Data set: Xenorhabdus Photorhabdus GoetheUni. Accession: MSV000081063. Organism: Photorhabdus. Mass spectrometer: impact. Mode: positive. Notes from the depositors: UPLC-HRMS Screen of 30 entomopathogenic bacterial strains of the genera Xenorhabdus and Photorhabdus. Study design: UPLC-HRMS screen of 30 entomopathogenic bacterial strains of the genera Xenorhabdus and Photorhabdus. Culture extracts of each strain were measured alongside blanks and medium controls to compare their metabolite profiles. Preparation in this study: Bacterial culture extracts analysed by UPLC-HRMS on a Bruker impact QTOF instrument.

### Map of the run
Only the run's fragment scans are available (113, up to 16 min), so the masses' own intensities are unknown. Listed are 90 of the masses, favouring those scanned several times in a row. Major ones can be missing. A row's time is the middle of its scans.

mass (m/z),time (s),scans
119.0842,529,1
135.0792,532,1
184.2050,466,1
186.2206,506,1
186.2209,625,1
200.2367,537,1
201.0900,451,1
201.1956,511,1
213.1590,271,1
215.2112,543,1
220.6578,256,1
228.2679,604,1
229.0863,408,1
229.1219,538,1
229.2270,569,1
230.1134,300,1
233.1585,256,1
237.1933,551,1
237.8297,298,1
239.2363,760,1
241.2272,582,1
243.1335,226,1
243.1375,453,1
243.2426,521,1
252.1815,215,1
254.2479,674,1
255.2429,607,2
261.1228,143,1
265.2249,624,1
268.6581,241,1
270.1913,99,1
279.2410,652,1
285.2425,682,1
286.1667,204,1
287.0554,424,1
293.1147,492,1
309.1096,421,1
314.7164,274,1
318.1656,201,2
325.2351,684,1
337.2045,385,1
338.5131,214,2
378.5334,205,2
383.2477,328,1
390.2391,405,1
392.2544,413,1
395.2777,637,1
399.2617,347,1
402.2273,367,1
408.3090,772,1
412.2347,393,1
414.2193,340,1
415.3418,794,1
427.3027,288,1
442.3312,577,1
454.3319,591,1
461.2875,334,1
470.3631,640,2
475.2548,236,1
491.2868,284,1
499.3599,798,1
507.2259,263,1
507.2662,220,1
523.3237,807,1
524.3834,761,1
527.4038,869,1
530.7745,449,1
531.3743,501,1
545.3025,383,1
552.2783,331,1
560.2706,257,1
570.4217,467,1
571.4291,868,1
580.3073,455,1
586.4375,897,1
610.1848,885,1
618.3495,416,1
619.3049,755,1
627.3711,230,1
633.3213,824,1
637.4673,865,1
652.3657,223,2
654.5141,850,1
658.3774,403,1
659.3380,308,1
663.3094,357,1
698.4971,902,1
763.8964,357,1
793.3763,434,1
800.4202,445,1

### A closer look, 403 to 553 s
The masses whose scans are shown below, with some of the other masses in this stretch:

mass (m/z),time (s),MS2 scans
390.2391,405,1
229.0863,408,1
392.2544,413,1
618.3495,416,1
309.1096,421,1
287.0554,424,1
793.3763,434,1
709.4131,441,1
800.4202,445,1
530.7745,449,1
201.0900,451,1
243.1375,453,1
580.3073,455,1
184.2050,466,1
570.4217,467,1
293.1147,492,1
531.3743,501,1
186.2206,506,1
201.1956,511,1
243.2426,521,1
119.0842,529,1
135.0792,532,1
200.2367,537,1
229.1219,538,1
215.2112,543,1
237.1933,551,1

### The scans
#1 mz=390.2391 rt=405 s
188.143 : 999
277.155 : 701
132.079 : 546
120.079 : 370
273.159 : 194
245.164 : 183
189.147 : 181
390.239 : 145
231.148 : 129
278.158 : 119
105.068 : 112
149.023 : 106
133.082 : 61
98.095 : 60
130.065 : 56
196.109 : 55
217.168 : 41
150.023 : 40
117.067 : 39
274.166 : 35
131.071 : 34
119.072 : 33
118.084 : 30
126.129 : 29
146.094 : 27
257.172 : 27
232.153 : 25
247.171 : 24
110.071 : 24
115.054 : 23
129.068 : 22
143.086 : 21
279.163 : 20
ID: Ion formula probably C21H32N3O4+.
Peaks:
- 98.095: C6H12N+
- 105.068: C8H9+
- 120.079: C8H10N+
- 130.065: C9H8N+
- 132.079: C9H10N+
- 149.023: C8H5O3+
- 188.143: C13H18N+
- 196.109: C14H14N+
- 217.168: C14H21N2+
- 231.148: C14H19N2O+
- 245.164: C15H21N2O+
- 273.159: C16H21N2O2+
- 390.239: C21H32N3O4+ precursor

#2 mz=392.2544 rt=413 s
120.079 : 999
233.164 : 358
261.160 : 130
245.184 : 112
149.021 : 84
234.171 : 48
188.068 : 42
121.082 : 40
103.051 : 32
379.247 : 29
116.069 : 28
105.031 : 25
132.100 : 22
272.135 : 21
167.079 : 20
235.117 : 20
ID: Tentatively Phe-Leu-Leu, CC(C)CC(NC(=O)C(CC(C)C)NC(=O)C(N)Cc1ccccc1)C(=O)O or a related isomer (C21H33N3O4, [M+H]+). Likely class: Polypeptides.
Possible structures for C21H33N3O4 [M+H]+ (probability):
- Phe-Leu-Leu, CC(C)CC(NC(=O)C(CC(C)C)NC(=O)C(N)Cc1ccccc1)C(=O)O, p=0.34
- Phe-Leu-Ile, CCC(C)C(NC(=O)C(CC(C)C)NC(=O)C(N)Cc1ccccc1)C(=O)O, p=0.14
- Phe-Ile-Leu, CCC(C)C(NC(=O)C(N)Cc1ccccc1)C(=O)NC(CC(C)C)C(=O)O, p=0.08
- Phe-Ile-Ile, CCC(C)C(NC(=O)C(NC(=O)C(N)Cc1ccccc1)C(C)CC)C(=O)O, p=0.05
- none of these, p=0.39
Peaks:
- 120.079: C8H10N+
- 149.021: C8H5O3+
- 188.068: C11H10NO2+
- 233.164: C14H21N2O+
- 245.184: C12H25N2O3+

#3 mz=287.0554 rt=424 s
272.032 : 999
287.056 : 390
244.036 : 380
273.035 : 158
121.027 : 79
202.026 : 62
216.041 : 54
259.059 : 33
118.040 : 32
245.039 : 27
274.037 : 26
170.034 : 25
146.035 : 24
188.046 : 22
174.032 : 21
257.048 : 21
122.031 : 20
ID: Level 3: related to the [M+H]+ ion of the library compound, COc1cc(O)c2c(O)c3c(c(O)c2c1)C(=O)C(C)=CC3=O, with -CH2 (-14.0157 Da). Ion C15H11O6+, neutral C15H10O6. Probably one CH2 fewer (demethylated form or lower homolog); the site is not known.
Peaks:
- 121.027: C7H5O2+
- 259.059: C14H11O5+ loss of CO
- 287.056: C15H11O6+ precursor

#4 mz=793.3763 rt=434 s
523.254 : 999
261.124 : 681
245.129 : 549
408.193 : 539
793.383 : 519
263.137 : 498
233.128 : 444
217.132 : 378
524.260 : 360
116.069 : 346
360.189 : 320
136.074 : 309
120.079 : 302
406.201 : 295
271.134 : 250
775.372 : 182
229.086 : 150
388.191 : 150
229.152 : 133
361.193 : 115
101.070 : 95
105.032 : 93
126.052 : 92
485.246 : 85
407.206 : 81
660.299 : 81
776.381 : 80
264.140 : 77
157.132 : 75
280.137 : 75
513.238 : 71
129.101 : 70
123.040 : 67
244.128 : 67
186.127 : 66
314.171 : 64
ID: Low-mass fragments fit 116.069 C5H10NO2+, 101.070 C4H9N2O+.

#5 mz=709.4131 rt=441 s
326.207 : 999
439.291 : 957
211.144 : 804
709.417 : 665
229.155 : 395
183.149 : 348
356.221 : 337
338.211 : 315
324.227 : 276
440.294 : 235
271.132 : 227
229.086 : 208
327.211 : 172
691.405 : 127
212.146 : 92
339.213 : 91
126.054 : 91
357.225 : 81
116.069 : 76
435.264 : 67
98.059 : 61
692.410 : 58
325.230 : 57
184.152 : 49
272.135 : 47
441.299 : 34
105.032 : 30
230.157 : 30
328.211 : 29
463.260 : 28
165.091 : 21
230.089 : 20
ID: Low-mass fragments fit 116.069 C5H10NO2+.

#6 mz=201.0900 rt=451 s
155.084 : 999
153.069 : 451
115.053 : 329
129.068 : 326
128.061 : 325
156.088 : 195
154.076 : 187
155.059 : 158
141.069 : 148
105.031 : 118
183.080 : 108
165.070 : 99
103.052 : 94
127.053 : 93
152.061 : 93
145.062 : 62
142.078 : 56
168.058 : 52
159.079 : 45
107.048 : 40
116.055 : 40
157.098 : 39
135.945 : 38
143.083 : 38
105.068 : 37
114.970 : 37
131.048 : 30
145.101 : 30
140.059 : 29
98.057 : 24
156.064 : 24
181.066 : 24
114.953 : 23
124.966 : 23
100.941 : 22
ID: Composition C13H13O2+; not identified further.
Peaks:
- 103.052: C8H7+ loss of C5H6O2
- 105.031: C7H5O+ loss of C6H8O
- 115.053: C9H7+ loss of C4H6O2
- 127.053: C10H7+ loss of C3H6O2
- 129.068: C10H9+ loss of C3H4O2
- 141.069: C11H9+ loss of C2H4O2
- 145.062: C10H9O+ loss of C3H4O
- 153.069: C12H9+ loss of CH4O2
- 155.084: C12H11+ loss of CH2O2
- 159.079: C11H11O+ loss of C2H2O
- 183.080: C13H11O+ loss of H2O

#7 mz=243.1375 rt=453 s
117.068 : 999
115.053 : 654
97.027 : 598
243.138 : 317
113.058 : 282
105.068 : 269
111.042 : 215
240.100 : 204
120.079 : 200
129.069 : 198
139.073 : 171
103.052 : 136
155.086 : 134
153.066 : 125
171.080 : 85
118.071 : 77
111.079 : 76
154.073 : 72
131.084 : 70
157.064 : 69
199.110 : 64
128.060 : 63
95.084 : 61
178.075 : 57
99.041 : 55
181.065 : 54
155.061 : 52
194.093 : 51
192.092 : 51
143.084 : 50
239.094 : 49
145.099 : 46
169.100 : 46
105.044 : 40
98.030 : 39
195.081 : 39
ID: Composition C16H19O2+; not identified further. A better scan would help confirm this.
Peaks:
- 95.084: C7H11+
- 97.027: C5H5O2+
- 103.052: C8H7+
- 105.068: C8H9+
- 111.042: C6H7O2+
- 111.079: C7H11O+
- 113.058: C6H9O2+
- 115.053: C9H7+
- 117.068: C9H9+
- 129.069: C10H9+
- 131.084: C10H11+
- 139.073: C8H11O2+
- 143.084: C11H11+
- 145.099: C11H13+ loss of C5H6O2
- 155.086: C12H11+ loss of C4H8O2
- 157.064: C11H9O+ loss of C5H10O
- 169.100: C13H13+ loss of C3H6O2
- 171.080: C12H11O+ loss of C4H8O
- 181.065: C13H9O+
- 199.110: C14H15O+ loss of C2H4O
- 243.138: C16H19O2+ precursor

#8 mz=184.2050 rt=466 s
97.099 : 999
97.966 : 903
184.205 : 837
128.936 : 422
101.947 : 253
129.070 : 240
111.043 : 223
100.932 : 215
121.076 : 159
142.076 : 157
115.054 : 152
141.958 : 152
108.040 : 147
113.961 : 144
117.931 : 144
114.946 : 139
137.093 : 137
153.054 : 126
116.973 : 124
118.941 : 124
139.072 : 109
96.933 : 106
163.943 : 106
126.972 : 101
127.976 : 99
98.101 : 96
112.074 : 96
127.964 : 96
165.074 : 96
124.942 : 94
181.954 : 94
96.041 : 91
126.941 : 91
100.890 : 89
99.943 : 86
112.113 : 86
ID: Ion formula probably C12H26N+. Much of the strong signal is not assigned to this ion.

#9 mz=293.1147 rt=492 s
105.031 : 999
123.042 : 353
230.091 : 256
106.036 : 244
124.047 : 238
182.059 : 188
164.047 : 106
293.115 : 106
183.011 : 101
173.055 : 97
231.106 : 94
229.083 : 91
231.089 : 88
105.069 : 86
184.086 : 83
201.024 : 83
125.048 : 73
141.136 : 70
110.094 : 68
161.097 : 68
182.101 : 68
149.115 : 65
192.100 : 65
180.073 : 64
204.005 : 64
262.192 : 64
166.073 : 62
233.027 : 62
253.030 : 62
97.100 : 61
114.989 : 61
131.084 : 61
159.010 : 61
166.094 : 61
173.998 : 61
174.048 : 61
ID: Low-mass fragments fit 149.115 C7H17O3+, 141.136 C8H17N2+, 97.100 C7H13+. Candidate ion formulas, none certain: C11H21N2O5S+, score 0.09.

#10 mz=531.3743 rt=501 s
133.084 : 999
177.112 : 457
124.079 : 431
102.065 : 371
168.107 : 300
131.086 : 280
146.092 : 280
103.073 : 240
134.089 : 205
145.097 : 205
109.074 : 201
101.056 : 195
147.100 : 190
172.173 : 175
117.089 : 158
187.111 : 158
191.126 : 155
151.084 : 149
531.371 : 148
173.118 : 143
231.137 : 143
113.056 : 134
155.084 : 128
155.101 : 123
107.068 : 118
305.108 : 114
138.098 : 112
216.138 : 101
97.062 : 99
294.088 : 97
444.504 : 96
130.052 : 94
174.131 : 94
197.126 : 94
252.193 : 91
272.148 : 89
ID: C26H51N4O7+; most likely C26H50N4O7 as [M+H]+. No structure assigned. A better scan would help confirm this.
Peaks:
- 102.065: C3H8N3O+
- 107.068: C4H11O3+
- 109.074: C6H9N2+
- 117.089: C6H13O2+
- 131.086: C10H11+
- 145.097: C6H13N2O2+
- 146.092: C5H12N3O2+
- 147.100: C7H15O3+
- 151.084: C8H11N2O+
- 155.084: C12H11+
- 187.111: C13H15O+
- 197.126: C10H17N2O2+
- 216.138: C14H18NO+
- 231.137: C15H19O2+
- 252.193: C15H26NO2+
- 272.148: C13H22NO5+
- 305.108: C10H17N4O7+
- 531.371: C26H51N4O7+ precursor

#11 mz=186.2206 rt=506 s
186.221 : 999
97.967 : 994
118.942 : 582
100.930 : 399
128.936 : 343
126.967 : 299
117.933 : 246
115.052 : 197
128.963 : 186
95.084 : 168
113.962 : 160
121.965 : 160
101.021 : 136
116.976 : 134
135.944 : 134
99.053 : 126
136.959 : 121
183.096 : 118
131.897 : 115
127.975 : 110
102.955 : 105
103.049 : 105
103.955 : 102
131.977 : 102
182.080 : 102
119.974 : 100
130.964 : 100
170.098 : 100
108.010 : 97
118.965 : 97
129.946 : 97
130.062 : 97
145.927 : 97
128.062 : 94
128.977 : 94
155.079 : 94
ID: Ion formula probably C12H28N+. Much of the strong signal is not assigned to this ion.

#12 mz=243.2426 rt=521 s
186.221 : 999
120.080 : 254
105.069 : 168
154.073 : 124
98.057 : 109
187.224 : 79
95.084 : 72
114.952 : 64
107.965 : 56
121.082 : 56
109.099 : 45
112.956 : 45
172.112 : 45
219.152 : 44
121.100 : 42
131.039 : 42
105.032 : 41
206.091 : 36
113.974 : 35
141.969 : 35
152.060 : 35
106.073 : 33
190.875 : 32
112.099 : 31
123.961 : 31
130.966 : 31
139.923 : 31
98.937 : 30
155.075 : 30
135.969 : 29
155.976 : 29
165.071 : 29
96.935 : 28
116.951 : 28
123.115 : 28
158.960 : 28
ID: Candidate ion formulas, none certain: C14H31N2O+, score 0.13.

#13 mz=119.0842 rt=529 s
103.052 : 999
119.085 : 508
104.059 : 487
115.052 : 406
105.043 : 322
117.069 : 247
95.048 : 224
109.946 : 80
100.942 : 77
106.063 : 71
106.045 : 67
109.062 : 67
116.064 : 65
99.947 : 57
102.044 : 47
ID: Ion formula probably C9H11+.

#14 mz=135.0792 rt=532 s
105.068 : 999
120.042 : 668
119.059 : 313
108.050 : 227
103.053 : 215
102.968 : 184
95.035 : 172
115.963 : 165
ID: Ion formula probably C9H11O+. A better scan would help confirm this. Much of the strong signal is not assigned to this ion.

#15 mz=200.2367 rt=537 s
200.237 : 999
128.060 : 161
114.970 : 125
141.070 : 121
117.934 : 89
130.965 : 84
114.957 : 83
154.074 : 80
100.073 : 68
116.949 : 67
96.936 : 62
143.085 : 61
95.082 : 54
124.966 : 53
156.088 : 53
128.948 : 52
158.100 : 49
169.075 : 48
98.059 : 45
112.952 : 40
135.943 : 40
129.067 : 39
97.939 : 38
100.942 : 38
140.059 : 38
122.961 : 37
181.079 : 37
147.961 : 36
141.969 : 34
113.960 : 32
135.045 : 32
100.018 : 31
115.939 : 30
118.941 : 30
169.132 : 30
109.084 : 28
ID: Ion formula probably C13H30N+.

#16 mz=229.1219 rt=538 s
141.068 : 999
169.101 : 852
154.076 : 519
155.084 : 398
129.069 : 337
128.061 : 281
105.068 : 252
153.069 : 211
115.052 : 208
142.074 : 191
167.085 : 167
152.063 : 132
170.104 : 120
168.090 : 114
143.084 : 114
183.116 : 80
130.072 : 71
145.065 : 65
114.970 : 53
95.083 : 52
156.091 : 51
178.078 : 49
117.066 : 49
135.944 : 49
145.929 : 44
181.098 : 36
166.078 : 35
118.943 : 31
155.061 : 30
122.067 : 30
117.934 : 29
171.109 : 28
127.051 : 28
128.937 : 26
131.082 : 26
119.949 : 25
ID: Composition C15H17O2+; not identified further.
Peaks:
- 95.083: C7H11+
- 105.068: C8H9+
- 115.052: C9H7+
- 129.069: C10H9+
- 141.068: C11H9+ loss of C4H8O2
- 143.084: C11H11+ loss of C4H6O2
- 145.065: C10H9O+ loss of C5H8O
- 153.069: C12H9+ loss of C3H8O2
- 155.084: C12H11+ loss of C3H6O2
- 167.085: C13H11+ loss of C2H6O2
- 169.101: C13H13+ loss of C2H4O2
- 183.116: C14H15+ loss of CH2O2

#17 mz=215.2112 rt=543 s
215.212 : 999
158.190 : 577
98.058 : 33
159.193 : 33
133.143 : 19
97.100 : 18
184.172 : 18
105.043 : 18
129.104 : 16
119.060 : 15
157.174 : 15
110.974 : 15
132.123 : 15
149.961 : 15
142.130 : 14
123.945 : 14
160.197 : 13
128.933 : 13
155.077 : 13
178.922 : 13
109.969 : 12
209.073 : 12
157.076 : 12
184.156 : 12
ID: Low-mass fragments fit 158.190 C10H24N+. Candidate ion formulas, none certain: C12H27N2O+, score 0.24.

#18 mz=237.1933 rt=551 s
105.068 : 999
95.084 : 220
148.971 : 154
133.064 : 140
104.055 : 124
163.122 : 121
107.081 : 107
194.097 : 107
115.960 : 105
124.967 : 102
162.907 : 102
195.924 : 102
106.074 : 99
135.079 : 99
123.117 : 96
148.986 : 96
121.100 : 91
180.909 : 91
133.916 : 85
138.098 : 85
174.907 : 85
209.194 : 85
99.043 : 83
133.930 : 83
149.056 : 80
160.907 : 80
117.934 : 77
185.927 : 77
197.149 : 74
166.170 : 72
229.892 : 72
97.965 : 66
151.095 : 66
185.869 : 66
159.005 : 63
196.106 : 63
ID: Candidate ion formulas, none certain: C14H25N2O+, score 0.09.

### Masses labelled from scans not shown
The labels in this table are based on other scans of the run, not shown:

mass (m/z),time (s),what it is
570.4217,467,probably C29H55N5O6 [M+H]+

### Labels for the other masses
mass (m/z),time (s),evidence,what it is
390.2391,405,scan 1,tentatively C21H32N3O4+
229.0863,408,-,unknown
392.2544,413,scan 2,"tentatively Phe-Leu-Leu or an isomer, C21H33N3O4 [M+H]+"
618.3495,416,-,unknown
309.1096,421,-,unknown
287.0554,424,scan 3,probably C15H10O6 [M+H]+
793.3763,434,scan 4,unknown
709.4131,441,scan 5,unknown
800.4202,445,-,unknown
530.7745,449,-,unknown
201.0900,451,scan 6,C13H13O2+
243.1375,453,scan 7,probably C16H19O2+
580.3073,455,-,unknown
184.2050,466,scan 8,tentatively C12H26N+ (the spectrum may be mixed)
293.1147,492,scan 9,unknown
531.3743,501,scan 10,probably C26H50N4O7 [M+H]+
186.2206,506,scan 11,tentatively C12H28N+ (the spectrum may be mixed)
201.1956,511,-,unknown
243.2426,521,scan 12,unknown
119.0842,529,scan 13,tentatively C9H11+
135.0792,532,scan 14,tentatively C9H11O+ (the spectrum may be mixed)
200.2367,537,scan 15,tentatively C13H30N+
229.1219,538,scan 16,C15H17O2+
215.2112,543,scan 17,unknown
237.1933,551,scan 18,unknown